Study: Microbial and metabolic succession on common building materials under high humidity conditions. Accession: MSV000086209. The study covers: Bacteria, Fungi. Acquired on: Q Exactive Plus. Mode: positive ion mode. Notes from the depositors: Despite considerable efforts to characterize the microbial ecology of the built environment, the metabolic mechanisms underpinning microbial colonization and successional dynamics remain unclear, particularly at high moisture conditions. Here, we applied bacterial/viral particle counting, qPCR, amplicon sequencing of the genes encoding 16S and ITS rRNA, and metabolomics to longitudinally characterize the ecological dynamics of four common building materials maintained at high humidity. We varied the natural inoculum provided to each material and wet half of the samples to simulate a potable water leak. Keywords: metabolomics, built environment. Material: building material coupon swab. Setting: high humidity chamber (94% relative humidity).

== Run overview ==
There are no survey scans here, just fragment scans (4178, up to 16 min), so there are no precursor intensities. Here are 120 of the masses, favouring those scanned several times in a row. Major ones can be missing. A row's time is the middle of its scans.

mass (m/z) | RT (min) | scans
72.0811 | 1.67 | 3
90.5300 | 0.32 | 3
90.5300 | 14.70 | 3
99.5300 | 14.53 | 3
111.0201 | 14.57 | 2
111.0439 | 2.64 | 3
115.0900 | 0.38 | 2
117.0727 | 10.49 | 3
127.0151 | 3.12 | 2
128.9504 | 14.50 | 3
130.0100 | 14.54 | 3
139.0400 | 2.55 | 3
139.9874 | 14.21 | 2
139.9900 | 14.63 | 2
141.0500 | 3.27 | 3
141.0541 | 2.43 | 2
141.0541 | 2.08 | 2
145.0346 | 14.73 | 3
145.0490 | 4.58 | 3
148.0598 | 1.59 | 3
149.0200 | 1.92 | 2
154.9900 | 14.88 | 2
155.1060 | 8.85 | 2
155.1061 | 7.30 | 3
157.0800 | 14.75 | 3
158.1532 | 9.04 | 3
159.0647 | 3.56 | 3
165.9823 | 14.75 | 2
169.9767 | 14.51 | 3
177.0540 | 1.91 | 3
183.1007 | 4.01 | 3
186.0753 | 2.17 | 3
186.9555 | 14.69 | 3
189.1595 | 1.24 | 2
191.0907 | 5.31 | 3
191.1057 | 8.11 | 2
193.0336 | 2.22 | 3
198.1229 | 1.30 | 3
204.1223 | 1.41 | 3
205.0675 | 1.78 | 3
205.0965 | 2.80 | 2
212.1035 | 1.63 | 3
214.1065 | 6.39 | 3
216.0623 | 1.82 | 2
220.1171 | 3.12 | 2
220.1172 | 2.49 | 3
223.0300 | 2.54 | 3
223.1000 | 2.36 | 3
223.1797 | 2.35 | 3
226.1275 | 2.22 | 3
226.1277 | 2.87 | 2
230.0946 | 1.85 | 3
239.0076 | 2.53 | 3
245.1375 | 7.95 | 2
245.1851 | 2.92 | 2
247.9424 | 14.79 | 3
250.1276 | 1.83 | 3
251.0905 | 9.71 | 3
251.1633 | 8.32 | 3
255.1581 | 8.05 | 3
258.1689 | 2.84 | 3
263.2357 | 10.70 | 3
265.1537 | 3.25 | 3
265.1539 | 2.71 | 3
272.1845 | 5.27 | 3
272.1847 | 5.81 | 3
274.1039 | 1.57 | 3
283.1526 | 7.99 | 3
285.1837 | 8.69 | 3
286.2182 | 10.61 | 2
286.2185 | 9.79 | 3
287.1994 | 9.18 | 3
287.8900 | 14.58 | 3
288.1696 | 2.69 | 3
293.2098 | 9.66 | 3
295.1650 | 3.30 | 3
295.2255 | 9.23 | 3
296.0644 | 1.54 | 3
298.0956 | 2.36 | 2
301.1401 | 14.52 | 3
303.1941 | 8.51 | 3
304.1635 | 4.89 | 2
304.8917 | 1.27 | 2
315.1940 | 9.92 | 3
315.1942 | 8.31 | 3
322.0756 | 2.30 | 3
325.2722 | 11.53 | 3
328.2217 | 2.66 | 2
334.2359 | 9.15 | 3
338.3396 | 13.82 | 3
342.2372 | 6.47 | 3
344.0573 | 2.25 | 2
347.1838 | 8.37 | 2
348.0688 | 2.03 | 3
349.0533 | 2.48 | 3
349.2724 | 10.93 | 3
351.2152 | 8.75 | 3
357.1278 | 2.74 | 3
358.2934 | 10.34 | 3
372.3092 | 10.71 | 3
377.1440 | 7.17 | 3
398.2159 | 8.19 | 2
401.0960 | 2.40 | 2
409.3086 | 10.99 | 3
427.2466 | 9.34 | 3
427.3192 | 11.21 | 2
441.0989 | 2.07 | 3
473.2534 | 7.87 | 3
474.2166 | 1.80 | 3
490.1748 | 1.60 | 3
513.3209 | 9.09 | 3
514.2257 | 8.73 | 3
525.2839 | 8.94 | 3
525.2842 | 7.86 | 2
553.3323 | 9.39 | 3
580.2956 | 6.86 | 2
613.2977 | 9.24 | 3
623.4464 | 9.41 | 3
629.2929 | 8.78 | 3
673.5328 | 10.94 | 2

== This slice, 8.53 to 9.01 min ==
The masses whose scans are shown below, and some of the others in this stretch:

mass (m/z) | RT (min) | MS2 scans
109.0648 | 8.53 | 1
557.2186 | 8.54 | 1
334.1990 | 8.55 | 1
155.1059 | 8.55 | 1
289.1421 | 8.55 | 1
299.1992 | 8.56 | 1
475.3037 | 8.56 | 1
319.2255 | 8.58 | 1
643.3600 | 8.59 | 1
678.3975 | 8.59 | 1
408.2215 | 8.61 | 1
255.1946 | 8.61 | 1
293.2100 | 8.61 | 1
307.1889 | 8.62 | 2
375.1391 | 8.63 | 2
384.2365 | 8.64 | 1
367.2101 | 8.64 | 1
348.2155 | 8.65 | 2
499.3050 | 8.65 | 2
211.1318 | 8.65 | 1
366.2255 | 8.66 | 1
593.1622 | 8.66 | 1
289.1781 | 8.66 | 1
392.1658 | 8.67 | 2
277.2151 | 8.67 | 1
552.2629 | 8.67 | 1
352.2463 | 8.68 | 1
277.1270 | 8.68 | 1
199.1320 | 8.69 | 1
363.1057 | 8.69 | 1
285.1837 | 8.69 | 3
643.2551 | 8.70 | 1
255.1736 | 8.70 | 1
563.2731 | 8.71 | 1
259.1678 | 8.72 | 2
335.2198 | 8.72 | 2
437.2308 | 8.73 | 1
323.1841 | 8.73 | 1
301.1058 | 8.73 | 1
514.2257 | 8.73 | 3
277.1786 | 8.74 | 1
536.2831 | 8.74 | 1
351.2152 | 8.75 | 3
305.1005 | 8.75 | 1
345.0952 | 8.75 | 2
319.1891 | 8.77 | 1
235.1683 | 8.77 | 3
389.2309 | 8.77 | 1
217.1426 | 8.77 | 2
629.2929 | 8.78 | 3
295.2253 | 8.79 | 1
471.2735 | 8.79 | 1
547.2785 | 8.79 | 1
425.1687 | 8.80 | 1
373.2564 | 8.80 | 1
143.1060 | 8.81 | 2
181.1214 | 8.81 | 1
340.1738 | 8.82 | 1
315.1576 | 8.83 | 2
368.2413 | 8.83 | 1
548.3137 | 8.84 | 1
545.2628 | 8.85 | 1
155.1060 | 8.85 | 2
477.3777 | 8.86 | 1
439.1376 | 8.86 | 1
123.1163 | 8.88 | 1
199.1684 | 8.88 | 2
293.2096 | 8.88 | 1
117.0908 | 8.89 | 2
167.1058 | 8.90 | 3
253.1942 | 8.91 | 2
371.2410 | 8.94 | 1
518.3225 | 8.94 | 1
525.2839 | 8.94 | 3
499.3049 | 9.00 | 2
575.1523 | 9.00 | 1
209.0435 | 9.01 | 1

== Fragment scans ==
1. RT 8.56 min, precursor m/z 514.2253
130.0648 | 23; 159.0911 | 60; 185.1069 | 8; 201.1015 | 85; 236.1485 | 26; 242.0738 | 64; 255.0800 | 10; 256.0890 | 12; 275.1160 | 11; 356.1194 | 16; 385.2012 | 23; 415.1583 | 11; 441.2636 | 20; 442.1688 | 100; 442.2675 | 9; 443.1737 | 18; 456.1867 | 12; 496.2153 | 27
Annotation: Neutral losses: H2O to 496.2153. By mass alone: 159.0911 C10H11N2+, 130.0648 C9H8N+. Often a marker: 159.0911 (tryptophan immonium), 130.0648 (indole methylene); isomers are possible.

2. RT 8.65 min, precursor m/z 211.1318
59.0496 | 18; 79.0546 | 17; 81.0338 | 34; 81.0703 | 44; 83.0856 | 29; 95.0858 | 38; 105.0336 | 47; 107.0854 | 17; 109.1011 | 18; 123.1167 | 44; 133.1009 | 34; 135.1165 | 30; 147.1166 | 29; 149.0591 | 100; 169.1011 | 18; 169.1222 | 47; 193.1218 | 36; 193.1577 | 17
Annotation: The ion is C12H19O3+. Confidence 1.00.
Assigned peaks: 193.1218: C12H17O2+ loss of H2O; 169.1222: C10H17O2+ loss of C2H2O; 149.0591: C9H9O2+; 147.1166: C11H15+ loss of CH2O2 + H2O; 135.1165: C10H15+ loss of C2H4O3; 133.1009: C10H13+ loss of C2H6O3; 123.1167: C9H15+ loss of C3H4O3; 109.1011: C8H13+ loss of C4H6O3; 107.0854: C8H11+ loss of C4H8O3; 105.0336: C7H5O+; 95.0858: C7H11+ loss of C5H8O3; 83.0856: C6H11+ loss of C6H8O3; 81.0703: C6H9+ loss of C6H10O3; 81.0338: C5H5O+ loss of C7H14O2; 79.0546: C6H7+ loss of C6H12O3; 59.0496: C3H7O+ loss of C9H12O2

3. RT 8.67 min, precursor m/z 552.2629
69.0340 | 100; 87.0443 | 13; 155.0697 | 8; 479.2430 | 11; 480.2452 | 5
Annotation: Likely CC(O)CC(=O)OC(C)CC(=O)OC(C)CC(=O)OC(C)CC(=O)OC(C)CC(=O)OC(C)CC(=O)O (C24H38O13, [M+NH4]+). Confidence 0.76.
Assigned peaks: 155.0697: C8H11O3+; 87.0443: C4H7O2+; 69.0340: C4H5O+
Ranked candidates for C24H38O13 [M+NH4]+: CC(O)CC(=O)OC(C)CC(=O)OC(C)CC(=O)OC(C)CC(=O)OC(C)CC(=O)OC(C)CC(=O)O: 0.76; not listed: 0.24

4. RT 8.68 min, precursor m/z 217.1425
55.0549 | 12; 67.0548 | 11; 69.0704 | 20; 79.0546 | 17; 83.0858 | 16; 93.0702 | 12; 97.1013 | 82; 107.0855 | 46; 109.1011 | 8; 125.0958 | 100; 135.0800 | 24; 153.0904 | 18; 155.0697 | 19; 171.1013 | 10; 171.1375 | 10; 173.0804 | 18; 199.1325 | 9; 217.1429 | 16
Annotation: Tentatively azelaic acid monoethyl ester, CCOC(=O)CCCCCCCC(=O)O (C11H20O4, [M+H]+). Confidence 0.53.
Assigned peaks: 217.1429: C11H21O4+ (precursor); 199.1325: C11H19O3+ loss of H2O; 173.0804: C8H13O4+ loss of C3H8; 171.1375: C10H19O2+ loss of CH2O2; 171.1013: C9H15O3+ loss of C2H6O; 155.0697: C8H11O3+; 153.0904: C9H13O2+; 135.0800: C9H11O+; 125.0958: C8H13O+ loss of C3H8O3; 109.1011: C8H13+ loss of C3H8O4; 107.0855: C8H11+; 97.1013: C7H13+ loss of C4H8O4; 93.0702: C7H9+; 83.0858: C6H11+ loss of C5H10O4; 79.0546: C6H7+; 69.0704: C5H9+ loss of C6H12O4; 67.0548: C5H7+ loss of C6H14O4; 55.0549: C4H7+ loss of C7H14O4
Ranked candidates for C11H20O4 [M+H]+: azelaic acid monoethyl ester, CCOC(=O)CCCCCCCC(=O)O: 0.53; Undecanedioic acid, O=C(O)CCCCCCCCCC(=O)O: 0.03; not listed: 0.44

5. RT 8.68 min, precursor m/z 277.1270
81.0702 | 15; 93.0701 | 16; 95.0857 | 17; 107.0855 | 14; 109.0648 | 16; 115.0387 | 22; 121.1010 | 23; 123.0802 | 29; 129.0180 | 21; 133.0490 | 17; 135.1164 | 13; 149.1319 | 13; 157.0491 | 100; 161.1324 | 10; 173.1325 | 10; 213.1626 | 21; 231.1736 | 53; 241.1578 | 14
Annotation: Likely Triethyl citrate, CCOC(=O)CC(O)(CC(=O)OCC)C(=O)OCC (C12H20O7, [M+H]+). Confidence 0.78.
Assigned peaks: 157.0491: C7H9O4+ loss of C5H12O3; 135.1164: C10H15+ loss of C2H6O7; 133.0490: C5H9O4+ loss of C7H12O3; 129.0180: C5H5O4+ loss of C7H16O3; 123.0802: C8H11O+ loss of C4H10O6; 121.1010: C9H13+ loss of C3H8O7; 115.0387: C5H7O3+ loss of C7H14O4; 109.0648: C7H9O+ loss of C5H12O6; 107.0855: C8H11+ loss of C4H10O7; 95.0857: C7H11+ loss of C5H10O7; 93.0701: C7H9+ loss of C5H12O7; 81.0702: C6H9+ loss of C6H12O7
Ranked candidates for C12H20O7 [M+H]+: Triethyl citrate, CCOC(=O)CC(O)(CC(=O)OCC)C(=O)OCC: 0.78; CCOC(=O)CC(O)(CC(=O)OCC(C)C)C(=O)O: 0.03; not listed: 0.19

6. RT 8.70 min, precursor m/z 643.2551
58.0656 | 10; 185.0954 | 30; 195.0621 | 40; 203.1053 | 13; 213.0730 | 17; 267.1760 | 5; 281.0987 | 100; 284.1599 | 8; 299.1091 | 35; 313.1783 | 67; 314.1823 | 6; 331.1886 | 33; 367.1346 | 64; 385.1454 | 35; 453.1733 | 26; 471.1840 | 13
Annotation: Likely CC(O)CC(=O)OC(C)CC(=O)OC(C)CC(=O)OC(C)CC(=O)OC(C)CC(=O)OC(C)CC(=O)OC(C)CC(=O)O (C28H44O15, [M+Na]+). Confidence 0.77. Class: Carboxylic acids and derivatives.
Assigned peaks: 385.1454: C16H26NaO9+; 367.1346: C16H24NaO8+; 299.1091: C12H20NaO7+; 281.0987: C12H18NaO6+; 213.0730: C8H14NaO5+; 195.0621: C8H12NaO4+; 185.0954: C13H13O+
Ranked candidates for C28H44O15 [M+Na]+: CC(O)CC(=O)OC(C)CC(=O)OC(C)CC(=O)OC(C)CC(=O)OC(C)CC(=O)OC(C)CC(=O)OC(C)CC(=O)O: 0.77; not listed: 0.23

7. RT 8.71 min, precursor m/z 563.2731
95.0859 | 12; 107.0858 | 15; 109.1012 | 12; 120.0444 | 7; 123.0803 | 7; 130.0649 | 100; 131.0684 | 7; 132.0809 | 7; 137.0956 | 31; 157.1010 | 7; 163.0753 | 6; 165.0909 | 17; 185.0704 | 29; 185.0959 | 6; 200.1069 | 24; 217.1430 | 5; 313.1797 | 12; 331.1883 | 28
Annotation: By mass alone: 157.1010 C12H13+, 132.0809 C9H10N+, 130.0649 C9H8N+, 123.0803 C8H11O+, 109.1012 C8H13+, 107.0858 C8H11+, 95.0859 C7H11+. Often a marker: 130.0649 (indole methylene); isomers are possible.

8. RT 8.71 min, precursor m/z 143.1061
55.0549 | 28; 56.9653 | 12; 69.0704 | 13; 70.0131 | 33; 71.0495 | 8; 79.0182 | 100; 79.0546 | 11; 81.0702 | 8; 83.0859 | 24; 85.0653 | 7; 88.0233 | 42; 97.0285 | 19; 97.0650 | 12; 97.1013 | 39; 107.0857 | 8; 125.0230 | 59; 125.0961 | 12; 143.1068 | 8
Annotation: Ion C8H15O2+, likely [M+H]+ of C8H14O2; structure open. Some main peaks are unassigned, so the spectrum may be mixed.

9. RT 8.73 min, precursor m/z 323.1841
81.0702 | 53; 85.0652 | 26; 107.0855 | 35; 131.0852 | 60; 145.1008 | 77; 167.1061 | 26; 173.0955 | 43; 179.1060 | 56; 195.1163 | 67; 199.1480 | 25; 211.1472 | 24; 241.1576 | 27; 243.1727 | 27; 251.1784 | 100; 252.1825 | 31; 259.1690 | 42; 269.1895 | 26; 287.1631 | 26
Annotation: Ion C18H27O5+, likely [M+H]+ of C18H26O5; structure open. Confidence 0.74.
Assigned peaks: 287.1631: C18H23O3+ loss of 2 H2O; 259.1690: C17H23O2+ loss of CH2O2 + H2O; 241.1576: C17H21O+; 211.1472: C16H19+; 199.1480: C15H19+ loss of C3H8O5; 195.1163: C15H15+; 179.1060: C11H15O2+ loss of C7H12O3; 173.0955: C12H13O+ loss of C6H14O4; 167.1061: C10H15O2+ loss of C8H12O3; 145.1008: C11H13+ loss of C7H14O5; 131.0852: C10H11+ loss of C8H16O5; 107.0855: C8H11+; 85.0652: C5H9O+; 81.0702: C6H9+

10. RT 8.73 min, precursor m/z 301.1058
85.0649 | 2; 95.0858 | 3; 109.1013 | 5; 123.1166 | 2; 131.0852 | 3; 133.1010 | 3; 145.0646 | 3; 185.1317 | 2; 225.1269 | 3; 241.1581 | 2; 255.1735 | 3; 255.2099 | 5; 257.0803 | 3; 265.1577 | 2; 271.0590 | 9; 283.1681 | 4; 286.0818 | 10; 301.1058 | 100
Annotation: Ion C17H17O5+, likely [M+H]+ of C17H16O5; structure open.

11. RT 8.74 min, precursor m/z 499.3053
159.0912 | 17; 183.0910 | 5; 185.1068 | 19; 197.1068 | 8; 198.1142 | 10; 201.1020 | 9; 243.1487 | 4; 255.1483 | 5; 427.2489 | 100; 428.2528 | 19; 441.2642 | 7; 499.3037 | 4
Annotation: By mass alone: 159.0912 C10H11N2+. Often a marker: 159.0912 (tryptophan immonium); isomers are possible. Ranked ion formulas (unconfirmed): C31H39N4O2+ 0.14.

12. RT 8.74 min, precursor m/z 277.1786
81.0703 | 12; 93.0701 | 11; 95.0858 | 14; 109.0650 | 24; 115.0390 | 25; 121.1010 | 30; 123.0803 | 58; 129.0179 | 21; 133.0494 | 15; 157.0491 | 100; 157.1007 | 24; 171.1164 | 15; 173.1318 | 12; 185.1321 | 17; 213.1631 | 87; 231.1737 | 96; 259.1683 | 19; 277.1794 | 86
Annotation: The ion is C17H25O3+. Confidence 1.00.
Assigned peaks: 277.1794: C17H25O3+ (precursor); 259.1683: C17H23O2+ loss of H2O; 231.1737: C16H23O+ loss of CH2O2; 213.1631: C16H21+ loss of CH2O2 + H2O; 185.1321: C14H17+ loss of C3H8O3; 173.1318: C13H17+ loss of C4H8O3; 171.1164: C13H15+ loss of C4H10O3; 157.1007: C12H13+ loss of C5H12O3; 123.0803: C8H11O+ loss of C9H14O2; 121.1010: C9H13+ loss of C8H12O3; 115.0390: C5H7O3+ loss of C12H18; 109.0650: C7H9O+ loss of C10H16O2; 95.0858: C7H11+ loss of C10H14O3; 93.0701: C7H9+ loss of C10H16O3; 81.0703: C6H9+ loss of C11H16O3

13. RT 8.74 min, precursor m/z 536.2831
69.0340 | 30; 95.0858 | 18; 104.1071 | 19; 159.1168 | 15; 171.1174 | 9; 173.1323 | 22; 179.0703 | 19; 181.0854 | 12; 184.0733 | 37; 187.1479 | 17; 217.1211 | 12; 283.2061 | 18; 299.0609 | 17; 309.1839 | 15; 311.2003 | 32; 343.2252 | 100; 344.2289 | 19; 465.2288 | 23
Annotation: Ranked ion formulas (unconfirmed): C28H42NO9+ 0.76. Assuming C28H42NO9+: fragment formulas: 465.2288 C28H33O6+, 343.2252 C22H31O3+, 311.2003 C21H27O2+, 309.1839 C21H25O2+, 283.2061 C20H27O+, 217.1211 C14H17O2+, 187.1479 C14H19+, 181.0854 C10H13O3+, 179.0703 C10H11O3+, 173.1323 C13H17+, 171.1174 C13H15+, 159.1168 C12H15+, 95.0858 C7H11+, 69.0340 C4H5O+.

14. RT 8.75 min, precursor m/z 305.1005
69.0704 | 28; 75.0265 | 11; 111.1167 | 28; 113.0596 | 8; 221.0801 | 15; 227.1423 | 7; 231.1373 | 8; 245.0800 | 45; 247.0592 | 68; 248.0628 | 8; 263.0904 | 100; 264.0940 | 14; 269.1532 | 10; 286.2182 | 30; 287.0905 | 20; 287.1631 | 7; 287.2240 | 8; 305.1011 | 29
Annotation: Tentatively COc1cc(OC)c2c(O)c3c(cc2c1)OC(C)(O)CC3=O (C16H16O6, [M+H]+). Confidence 0.51.
Assigned peaks: 305.1011: C16H17O6+ (precursor); 287.0905: C16H15O5+ loss of H2O; 263.0904: C14H15O5+ loss of C2H2O; 247.0592: C13H11O5+ loss of C3H6O; 245.0800: C14H13O4+ loss of C2H4O2; 221.0801: C12H13O4+ loss of C4H4O2; 113.0596: C6H9O2+ loss of C10H8O4; 69.0704: C5H9+
Ranked candidates for C16H16O6 [M+H]+: COc1cc(OC)c2c(O)c3c(cc2c1)OC(C)(O)CC3=O: 0.51; not listed: 0.49

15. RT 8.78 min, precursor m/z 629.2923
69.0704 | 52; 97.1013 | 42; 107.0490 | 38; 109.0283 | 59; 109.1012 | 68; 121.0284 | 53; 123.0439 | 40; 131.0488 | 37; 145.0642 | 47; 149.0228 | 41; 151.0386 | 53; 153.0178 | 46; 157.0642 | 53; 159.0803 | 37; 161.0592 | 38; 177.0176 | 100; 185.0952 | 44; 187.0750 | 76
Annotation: Best ion formula, uncertain: C34H45O11+. Confidence 0.63.
Assigned peaks: 187.0750: C12H11O2+; 185.0952: C13H13O+; 177.0176: C9H5O4+; 161.0592: C10H9O2+; 159.0803: C11H11O+; 157.0642: C11H9O+; 153.0178: C7H5O4+; 151.0386: C8H7O3+; 149.0228: C8H5O3+; 145.0642: C10H9O+; 131.0488: C9H7O+; 123.0439: C7H7O2+; 121.0284: C7H5O2+; 109.1012: C8H13+; 109.0283: C6H5O2+; 107.0490: C7H7O+; 97.1013: C7H13+; 69.0704: C5H9+

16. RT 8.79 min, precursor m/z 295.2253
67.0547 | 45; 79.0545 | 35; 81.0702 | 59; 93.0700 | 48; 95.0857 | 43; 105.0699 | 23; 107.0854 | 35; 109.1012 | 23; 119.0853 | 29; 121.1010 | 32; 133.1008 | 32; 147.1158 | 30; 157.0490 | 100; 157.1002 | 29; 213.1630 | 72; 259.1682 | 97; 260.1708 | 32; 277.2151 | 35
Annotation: Best ion formula, uncertain: C18H31O3+. Confidence 0.80.
Assigned peaks: 277.2151: C18H29O2+ loss of H2O; 213.1630: C16H21+; 157.1002: C12H13+; 147.1158: C11H15+ loss of C7H16O3; 133.1008: C10H13+ loss of C8H18O3; 121.1010: C9H13+ loss of C9H18O3; 119.0853: C9H11+ loss of C9H20O3; 109.1012: C8H13+ loss of C10H18O3; 107.0854: C8H11+ loss of C10H20O3; 105.0699: C8H9+ loss of C10H22O3; 95.0857: C7H11+; 93.0700: C7H9+; 81.0702: C6H9+; 79.0545: C6H7+; 67.0547: C5H7+

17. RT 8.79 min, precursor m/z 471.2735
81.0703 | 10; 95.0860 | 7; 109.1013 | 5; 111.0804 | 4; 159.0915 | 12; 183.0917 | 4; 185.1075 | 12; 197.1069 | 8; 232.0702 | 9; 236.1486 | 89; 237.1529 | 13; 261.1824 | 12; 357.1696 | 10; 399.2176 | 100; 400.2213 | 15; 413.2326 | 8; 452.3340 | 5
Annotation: Best ion formula, uncertain: C29H35N4O2+. Confidence 0.59.
Assigned peaks: 413.2326: C26H29N4O+ loss of C3H6O; 399.2176: C25H27N4O+ loss of C4H8O; 357.1696: C22H21N4O+ loss of C7H14O; 261.1824: C15H23N3O+•; 197.1069: C13H13N2+; 185.1075: C12H13N2+; 183.0917: C12H11N2+; 159.0915: C10H11N2+; 111.0804: C7H11O+; 109.1013: C8H13+; 95.0860: C7H11+; 81.0703: C6H9+

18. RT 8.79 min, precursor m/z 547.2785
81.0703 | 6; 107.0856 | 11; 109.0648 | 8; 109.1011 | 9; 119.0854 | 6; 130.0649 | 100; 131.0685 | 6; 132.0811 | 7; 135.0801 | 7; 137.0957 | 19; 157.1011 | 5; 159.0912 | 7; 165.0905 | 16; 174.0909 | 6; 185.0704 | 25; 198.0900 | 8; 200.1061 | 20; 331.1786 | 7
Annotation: Ion C32H39N2O6+, likely [M+H]+ of C32H38N2O6; structure open. Confidence 0.85.
Assigned peaks: 331.1786: C22H23N2O+; 200.1061: C13H14NO+; 185.0704: C11H9N2O+; 174.0909: C11H12NO+; 165.0905: C10H13O2+; 159.0912: C10H11N2+; 157.1011: C12H13+; 137.0957: C9H13O+; 135.0801: C9H11O+; 132.0811: C9H10N+; 130.0649: C9H8N+; 119.0854: C9H11+; 109.1011: C8H13+; 109.0648: C7H9O+; 107.0856: C8H11+; 81.0703: C6H9+

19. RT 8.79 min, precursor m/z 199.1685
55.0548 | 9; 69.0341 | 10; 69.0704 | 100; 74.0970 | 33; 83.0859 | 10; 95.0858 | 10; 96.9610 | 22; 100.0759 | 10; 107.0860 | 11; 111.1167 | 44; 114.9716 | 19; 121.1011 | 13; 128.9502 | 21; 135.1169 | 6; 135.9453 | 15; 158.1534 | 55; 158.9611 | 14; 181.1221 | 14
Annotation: Ion C12H23O2+, likely [M+H]+ of C12H22O2; structure open.

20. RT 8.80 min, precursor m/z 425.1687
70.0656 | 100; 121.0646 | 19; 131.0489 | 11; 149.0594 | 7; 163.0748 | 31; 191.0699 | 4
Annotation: Best ion formula, uncertain: C23H25N2O6+. Confidence 0.66.
Assigned peaks: 191.0699: C11H11O3+; 163.0748: C10H11O2+; 149.0594: C9H9O2+; 131.0489: C9H7O+; 121.0646: C8H9O+; 70.0656: C4H8N+

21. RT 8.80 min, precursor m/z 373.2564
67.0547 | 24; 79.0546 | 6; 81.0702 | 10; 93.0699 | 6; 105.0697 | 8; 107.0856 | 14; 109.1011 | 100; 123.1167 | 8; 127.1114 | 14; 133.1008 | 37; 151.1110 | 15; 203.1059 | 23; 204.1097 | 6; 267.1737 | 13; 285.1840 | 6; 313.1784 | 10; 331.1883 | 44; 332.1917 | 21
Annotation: Best ion formula, uncertain: C20H37O6+. Confidence 0.63.
Assigned peaks: 285.1840: C19H25O2+; 203.1059: C13H15O2+; 151.1110: C10H15O+; 133.1008: C10H13+; 127.1114: C8H15O+; 123.1167: C9H15+; 109.1011: C8H13+; 107.0856: C8H11+; 105.0697: C8H9+; 93.0699: C7H9+; 81.0702: C6H9+; 79.0546: C6H7+; 67.0547: C5H7+

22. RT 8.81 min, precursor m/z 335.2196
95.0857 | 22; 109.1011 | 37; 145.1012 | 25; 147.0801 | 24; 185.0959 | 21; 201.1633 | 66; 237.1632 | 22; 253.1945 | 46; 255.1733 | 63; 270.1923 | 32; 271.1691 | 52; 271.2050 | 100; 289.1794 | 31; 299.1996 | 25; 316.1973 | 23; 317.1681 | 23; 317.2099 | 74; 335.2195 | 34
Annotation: The ion is C20H31O4+. Confidence 1.00.
Assigned peaks: 335.2195: C20H31O4+ (precursor); 317.2099: C20H29O3+ loss of H2O; 299.1996: C20H27O2+ loss of 2 H2O; 289.1794: C18H25O3+ loss of C2H6O; 271.2050: C19H27O+ loss of CH2O2 + H2O; 271.1691: C18H23O2+; 255.1733: C18H23O+; 253.1945: C19H25+; 237.1632: C18H21+; 201.1633: C15H21+ loss of C5H10O4; 147.0801: C10H11O+ loss of C10H20O3; 145.1012: C11H13+ loss of C9H18O4; 109.1011: C8H13+; 95.0857: C7H11+

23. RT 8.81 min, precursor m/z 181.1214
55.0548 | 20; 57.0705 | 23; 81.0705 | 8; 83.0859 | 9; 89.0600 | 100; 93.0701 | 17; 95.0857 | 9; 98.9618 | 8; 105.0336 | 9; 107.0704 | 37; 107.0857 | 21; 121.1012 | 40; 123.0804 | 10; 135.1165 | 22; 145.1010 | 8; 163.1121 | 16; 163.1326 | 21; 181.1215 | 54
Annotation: Ion C11H17O2+, likely [M+H]+ of C11H16O2; structure open. Confidence 0.80.
Assigned peaks: 181.1215: C11H17O2+ (precursor); 163.1121: C11H15O+ loss of H2O; 145.1010: C11H13+ loss of 2 H2O; 135.1165: C10H15+ loss of CH2O2; 123.0804: C8H11O+ loss of C3H6O; 121.1012: C9H13+ loss of C2H4O2; 107.0857: C8H11+ loss of C3H6O2; 95.0857: C7H11+ loss of C4H6O2; 93.0701: C7H9+ loss of C4H8O2; 83.0859: C6H11+ loss of C5H6O2; 81.0705: C6H9+ loss of C5H8O2; 57.0705: C4H9+ loss of C7H8O2; 55.0548: C4H7+ loss of C7H10O2
Ranked candidates for C11H16O2 [M+H]+: Dihydroactinidiolide, CC1(C)CCCC2(C)OC(=O)C=C12: 0.05; CC1=C(C)C2(C)CC(=O)OC2(C)C1: 0.05; not listed: 0.90

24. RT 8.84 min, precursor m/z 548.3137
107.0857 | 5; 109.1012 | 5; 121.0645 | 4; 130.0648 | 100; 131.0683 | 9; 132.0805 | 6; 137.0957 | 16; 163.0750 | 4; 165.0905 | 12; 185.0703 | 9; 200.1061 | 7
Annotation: By mass alone: 132.0805 C9H10N+, 130.0648 C9H8N+, 109.1012 C8H13+. Often a marker: 130.0648 (indole methylene); isomers are possible. Ranked ion formulas (unconfirmed): C29H46N3O5S+ 0.23.

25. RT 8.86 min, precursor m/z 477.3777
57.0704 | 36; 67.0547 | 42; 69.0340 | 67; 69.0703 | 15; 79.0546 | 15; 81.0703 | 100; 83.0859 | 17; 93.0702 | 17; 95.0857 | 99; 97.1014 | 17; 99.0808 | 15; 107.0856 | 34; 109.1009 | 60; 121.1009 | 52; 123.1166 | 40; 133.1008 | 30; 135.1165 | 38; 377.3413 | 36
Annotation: Ion C26H53O7+, likely [M+H]+ of C26H52O7; structure open. Confidence 0.87.
Assigned peaks: 377.3413: C25H45O2+; 135.1165: C10H15+; 133.1008: C10H13+; 123.1166: C9H15+; 121.1009: C9H13+; 109.1009: C8H13+; 107.0856: C8H11+; 99.0808: C6H11O+; 97.1014: C7H13+; 95.0857: C7H11+; 93.0702: C7H9+; 83.0859: C6H11+; 81.0703: C6H9+; 79.0546: C6H7+; 69.0703: C5H9+; 69.0340: C4H5O+; 67.0547: C5H7+; 57.0704: C4H9+
Ranked candidates for C26H52O7 [M+H]+: cyclohexacosane-1,1,2,2,3,3,4-heptol, OC1CCCCCCCCCCCCCCCCCCCCCCC(O)(O)C(O)(O)C1(O)O: 0.08; CCCCCCCCCC(O)C(O)CCC(O)C(O)CCCCCCCCCC(O)C(=O)O (in silico): 0.05; not listed: 0.87

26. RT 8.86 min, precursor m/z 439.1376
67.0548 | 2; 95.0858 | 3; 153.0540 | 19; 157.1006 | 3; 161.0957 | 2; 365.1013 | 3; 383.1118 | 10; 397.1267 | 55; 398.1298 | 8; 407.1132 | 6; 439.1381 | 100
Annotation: Tentatively Kotanin, COc1cc(C)c2c(OC)cc(=O)oc2c1-c1c(OC)cc(C)c2c(OC)cc(=O)oc12 (C24H22O8, [M+H]+). Confidence 0.70.
Assigned peaks: 439.1381: C24H23O8+ (precursor); 407.1132: C23H19O7+ loss of CH4O; 397.1267: C22H21O7+ loss of C2H2O; 383.1118: C21H19O7+ loss of C3H4O; 365.1013: C21H17O6+ loss of C3H6O2; 161.0957: C11H13O+; 157.1006: C12H13+; 153.0540: C8H9O3+; 95.0858: C7H11+; 67.0548: C5H7+
Ranked candidates for C24H22O8 [M+H]+: Kotanin, COc1cc(C)c2c(OC)cc(=O)oc2c1-c1c(OC)cc(C)c2c(OC)cc(=O)oc12: 0.70; not listed: 0.30

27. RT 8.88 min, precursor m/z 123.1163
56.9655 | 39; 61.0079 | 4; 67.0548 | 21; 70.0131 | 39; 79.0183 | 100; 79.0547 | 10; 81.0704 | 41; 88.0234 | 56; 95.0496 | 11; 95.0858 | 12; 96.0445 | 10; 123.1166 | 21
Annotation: Best ion formula, uncertain: C9H15+. Some main peaks are unassigned, so the spectrum may be mixed.

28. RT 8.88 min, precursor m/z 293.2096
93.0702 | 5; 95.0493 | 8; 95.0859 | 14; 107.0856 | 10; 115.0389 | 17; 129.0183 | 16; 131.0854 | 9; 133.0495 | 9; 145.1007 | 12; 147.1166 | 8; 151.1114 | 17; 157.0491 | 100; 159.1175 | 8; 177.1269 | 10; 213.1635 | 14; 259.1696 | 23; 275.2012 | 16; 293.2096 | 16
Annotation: Best ion formula, uncertain: C18H29O3+. Confidence 0.78.
Assigned peaks: 293.2096: C18H29O3+ (precursor); 275.2012: C18H27O2+ loss of H2O; 259.1696: C17H23O2+; 213.1635: C16H21+; 177.1269: C12H17O+ loss of C6H12O2; 159.1175: C12H15+ loss of C6H14O3; 151.1114: C10H15O+ loss of C8H14O2; 147.1166: C11H15+ loss of C7H14O3; 145.1007: C11H13+ loss of C7H16O3; 131.0854: C10H11+ loss of C8H18O3; 115.0389: C5H7O3+ loss of C13H22; 107.0856: C8H11+ loss of C10H18O3; 95.0859: C7H11+ loss of C11H18O3; 95.0493: C6H7O+ loss of C12H22O2; 93.0702: C7H9+

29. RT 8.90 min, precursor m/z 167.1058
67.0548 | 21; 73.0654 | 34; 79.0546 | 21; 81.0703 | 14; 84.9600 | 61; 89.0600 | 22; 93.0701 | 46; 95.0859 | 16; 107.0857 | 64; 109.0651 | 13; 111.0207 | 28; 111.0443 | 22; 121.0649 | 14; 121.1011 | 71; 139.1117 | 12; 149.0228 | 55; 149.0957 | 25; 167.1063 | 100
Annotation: Ion C10H15O2+, likely [M+H]+ of C10H14O2; structure open. Confidence 0.78.
Assigned peaks: 167.1063: C10H15O2+ (precursor); 149.0957: C10H13O+ loss of H2O; 139.1117: C9H15O+ loss of CO; 121.1011: C9H13+ loss of CH2O2; 121.0649: C8H9O+ loss of C2H6O; 111.0443: C6H7O2+ loss of C4H8; 109.0651: C7H9O+ loss of C3H6O; 107.0857: C8H11+ loss of C2H4O2; 95.0859: C7H11+ loss of C3H4O2; 93.0701: C7H9+ loss of C3H6O2; 81.0703: C6H9+ loss of C4H6O2; 79.0546: C6H7+ loss of C4H8O2; 73.0654: C4H9O+ loss of C6H6O; 67.0548: C5H7+ loss of C5H8O2
Ranked candidates for C10H14O2 [M+H]+: C=C(C)C1CC(=O)C2(C)OC2C1: 0.35; Nepetalactone, CC1=COC(=O)C2C(C)CCC12: 0.11; Wine lactone, CC1=CC2OC(=O)C(C)C2CC1: 0.07; not listed: 0.47

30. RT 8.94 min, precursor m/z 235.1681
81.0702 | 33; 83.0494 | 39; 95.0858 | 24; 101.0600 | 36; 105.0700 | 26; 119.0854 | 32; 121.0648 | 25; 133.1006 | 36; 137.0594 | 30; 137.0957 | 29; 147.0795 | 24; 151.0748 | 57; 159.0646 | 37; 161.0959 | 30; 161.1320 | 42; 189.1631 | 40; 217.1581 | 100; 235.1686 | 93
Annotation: The ion is C15H23O2+. Confidence 1.00.
Assigned peaks: 235.1686: C15H23O2+ (precursor); 217.1581: C15H21O+ loss of H2O; 189.1631: C14H21+ loss of CH2O2; 161.1320: C12H17+ loss of C3H6O2; 161.0959: C11H13O+ loss of C4H10O; 151.0748: C9H11O2+ loss of C6H12; 147.0795: C10H11O+ loss of C5H12O; 137.0957: C9H13O+ loss of C6H10O; 137.0594: C8H9O2+ loss of C7H14; 133.1006: C10H13+ loss of C5H10O2; 121.0648: C8H9O+ loss of C7H14O; 119.0854: C9H11+ loss of C6H12O2; 105.0700: C8H9+ loss of C7H14O2; 101.0600: C5H9O2+ loss of C10H14; 95.0858: C7H11+ loss of C8H12O2; 83.0494: C5H7O+ loss of C10H16O; 81.0702: C6H9+ loss of C9H14O2

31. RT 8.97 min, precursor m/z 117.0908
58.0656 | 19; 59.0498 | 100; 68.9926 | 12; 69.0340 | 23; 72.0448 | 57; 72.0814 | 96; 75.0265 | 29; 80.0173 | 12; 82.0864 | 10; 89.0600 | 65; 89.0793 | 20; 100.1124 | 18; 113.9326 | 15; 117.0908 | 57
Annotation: Best ion formula, uncertain: C6H13O2+. Some main peaks are unassigned, so the spectrum may be mixed.

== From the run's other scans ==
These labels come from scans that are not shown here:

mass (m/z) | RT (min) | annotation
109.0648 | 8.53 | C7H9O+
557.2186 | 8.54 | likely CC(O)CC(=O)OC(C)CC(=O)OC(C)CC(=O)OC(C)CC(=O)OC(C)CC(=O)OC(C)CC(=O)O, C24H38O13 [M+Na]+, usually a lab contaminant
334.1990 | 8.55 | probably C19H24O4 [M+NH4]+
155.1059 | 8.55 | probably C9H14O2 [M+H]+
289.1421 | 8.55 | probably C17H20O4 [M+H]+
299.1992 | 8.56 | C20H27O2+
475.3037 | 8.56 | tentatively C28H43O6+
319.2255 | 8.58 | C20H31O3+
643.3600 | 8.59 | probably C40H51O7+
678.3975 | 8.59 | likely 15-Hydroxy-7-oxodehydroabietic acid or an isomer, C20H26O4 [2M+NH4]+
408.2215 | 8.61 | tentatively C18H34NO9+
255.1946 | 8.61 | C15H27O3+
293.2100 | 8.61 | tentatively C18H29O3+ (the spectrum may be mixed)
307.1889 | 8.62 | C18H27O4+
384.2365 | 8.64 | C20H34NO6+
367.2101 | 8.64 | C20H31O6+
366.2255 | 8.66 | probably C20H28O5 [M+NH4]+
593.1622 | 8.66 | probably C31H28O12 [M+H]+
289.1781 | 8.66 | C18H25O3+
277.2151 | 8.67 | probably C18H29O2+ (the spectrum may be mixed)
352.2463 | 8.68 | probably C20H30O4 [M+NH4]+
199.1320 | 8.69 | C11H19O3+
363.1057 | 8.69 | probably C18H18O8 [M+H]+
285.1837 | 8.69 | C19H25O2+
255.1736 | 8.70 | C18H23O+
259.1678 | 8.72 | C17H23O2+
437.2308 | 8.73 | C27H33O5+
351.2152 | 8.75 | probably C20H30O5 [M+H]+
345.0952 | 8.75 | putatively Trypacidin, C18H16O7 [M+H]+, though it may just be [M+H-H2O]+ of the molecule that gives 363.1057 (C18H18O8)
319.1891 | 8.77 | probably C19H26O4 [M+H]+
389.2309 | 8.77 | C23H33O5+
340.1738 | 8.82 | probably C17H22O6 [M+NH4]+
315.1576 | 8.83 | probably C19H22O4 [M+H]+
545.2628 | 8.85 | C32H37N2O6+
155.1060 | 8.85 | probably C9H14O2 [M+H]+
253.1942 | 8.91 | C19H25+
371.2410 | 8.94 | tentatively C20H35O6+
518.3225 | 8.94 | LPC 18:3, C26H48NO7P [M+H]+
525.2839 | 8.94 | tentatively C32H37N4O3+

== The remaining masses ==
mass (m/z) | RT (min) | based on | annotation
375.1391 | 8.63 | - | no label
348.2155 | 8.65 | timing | probably [M+NH4]+ of the molecule that gives 678.3975 (likely 15-Hydroxy-7-oxodehydroabietic acid or an isomer)
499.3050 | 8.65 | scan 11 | no label
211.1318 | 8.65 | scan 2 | C12H19O3+
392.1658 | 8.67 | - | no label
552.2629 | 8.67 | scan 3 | likely CC(O)CC(=O)OC(C)CC(=O)OC(C)CC(=O)OC(C)CC(=O)OC(C)CC(=O)OC(C)CC(=O)O, C24H38O13 [M+NH4]+, usually a lab contaminant
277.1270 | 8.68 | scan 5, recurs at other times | likely Triethyl citrate, C12H20O7 [M+H]+, usually a lab contaminant (perhaps background, or a peak's tail)
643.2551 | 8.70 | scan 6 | likely CC(O)CC(=O)OC(C)CC(=O)OC(C)CC(=O)OC(C)CC(=O)OC(C)CC(=O)OC(C)CC(=O)OC(C)CC(=O)O, C28H44O15 [M+Na]+, usually a lab contaminant
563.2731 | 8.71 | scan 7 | no label
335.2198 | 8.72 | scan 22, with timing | probably [M+H]+ of the molecule that gives 352.2463 (C20H30O4)
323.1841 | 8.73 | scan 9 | probably C18H26O5 [M+H]+
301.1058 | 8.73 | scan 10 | probably C17H16O5 [M+H]+
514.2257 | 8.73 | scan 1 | no label
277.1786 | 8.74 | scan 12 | C17H25O3+
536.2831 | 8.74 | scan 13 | no label
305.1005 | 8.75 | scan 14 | tentatively COc1cc(OC)c2c(O)c3c(cc2c1)OC(C)(O)CC3=O, C16H16O6 [M+H]+
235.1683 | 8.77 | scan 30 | C15H23O2+
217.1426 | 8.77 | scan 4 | tentatively azelaic acid monoethyl ester, C11H20O4 [M+H]+
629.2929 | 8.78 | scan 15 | tentatively C34H45O11+
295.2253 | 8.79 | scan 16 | tentatively C18H31O3+
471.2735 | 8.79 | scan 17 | tentatively C29H35N4O2+
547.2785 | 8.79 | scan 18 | probably C32H38N2O6 [M+H]+
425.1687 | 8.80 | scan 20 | tentatively C23H25N2O6+
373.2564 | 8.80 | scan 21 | tentatively C20H37O6+
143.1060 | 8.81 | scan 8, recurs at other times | probably C8H14O2 [M+H]+ (the spectrum may be mixed) (perhaps background, or a peak's tail)
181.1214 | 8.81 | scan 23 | probably C11H16O2 [M+H]+
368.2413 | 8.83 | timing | probably [M+NH4]+ of the molecule that gives 351.2152 (C20H30O5)
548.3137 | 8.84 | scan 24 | no label
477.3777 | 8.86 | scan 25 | probably C26H52O7 [M+H]+
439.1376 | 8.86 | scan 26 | tentatively Kotanin, C24H22O8 [M+H]+
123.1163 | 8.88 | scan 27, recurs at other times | tentatively C9H15+ (the spectrum may be mixed) (perhaps background, or a peak's tail)
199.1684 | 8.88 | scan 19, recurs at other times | probably C12H22O2 [M+H]+ (perhaps background, or a peak's tail)
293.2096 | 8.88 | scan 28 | tentatively C18H29O3+
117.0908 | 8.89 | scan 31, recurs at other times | tentatively C6H13O2+ (the spectrum may be mixed) (perhaps background, or a peak's tail)
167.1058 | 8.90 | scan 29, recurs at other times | probably C10H14O2 [M+H]+ (perhaps background, or a peak's tail)
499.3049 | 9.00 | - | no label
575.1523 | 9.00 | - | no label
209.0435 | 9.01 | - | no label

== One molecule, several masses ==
- At 8.59 min, 2 masses probably come from one molecule, likely 15-Hydroxy-7-oxodehydroabietic acid or an isomer (C20H26O4): 678.3975 [2M+NH4]+ and 348.2155 [M+NH4]+.
- At 8.68 min, 2 masses probably come from one molecule, C20H30O4: 352.2463 [M+NH4]+ and 335.2198 [M+H]+.
- At 8.75 min, 2 masses probably come from one molecule, C20H30O5: 351.2152 [M+H]+ and 368.2413 [M+NH4]+.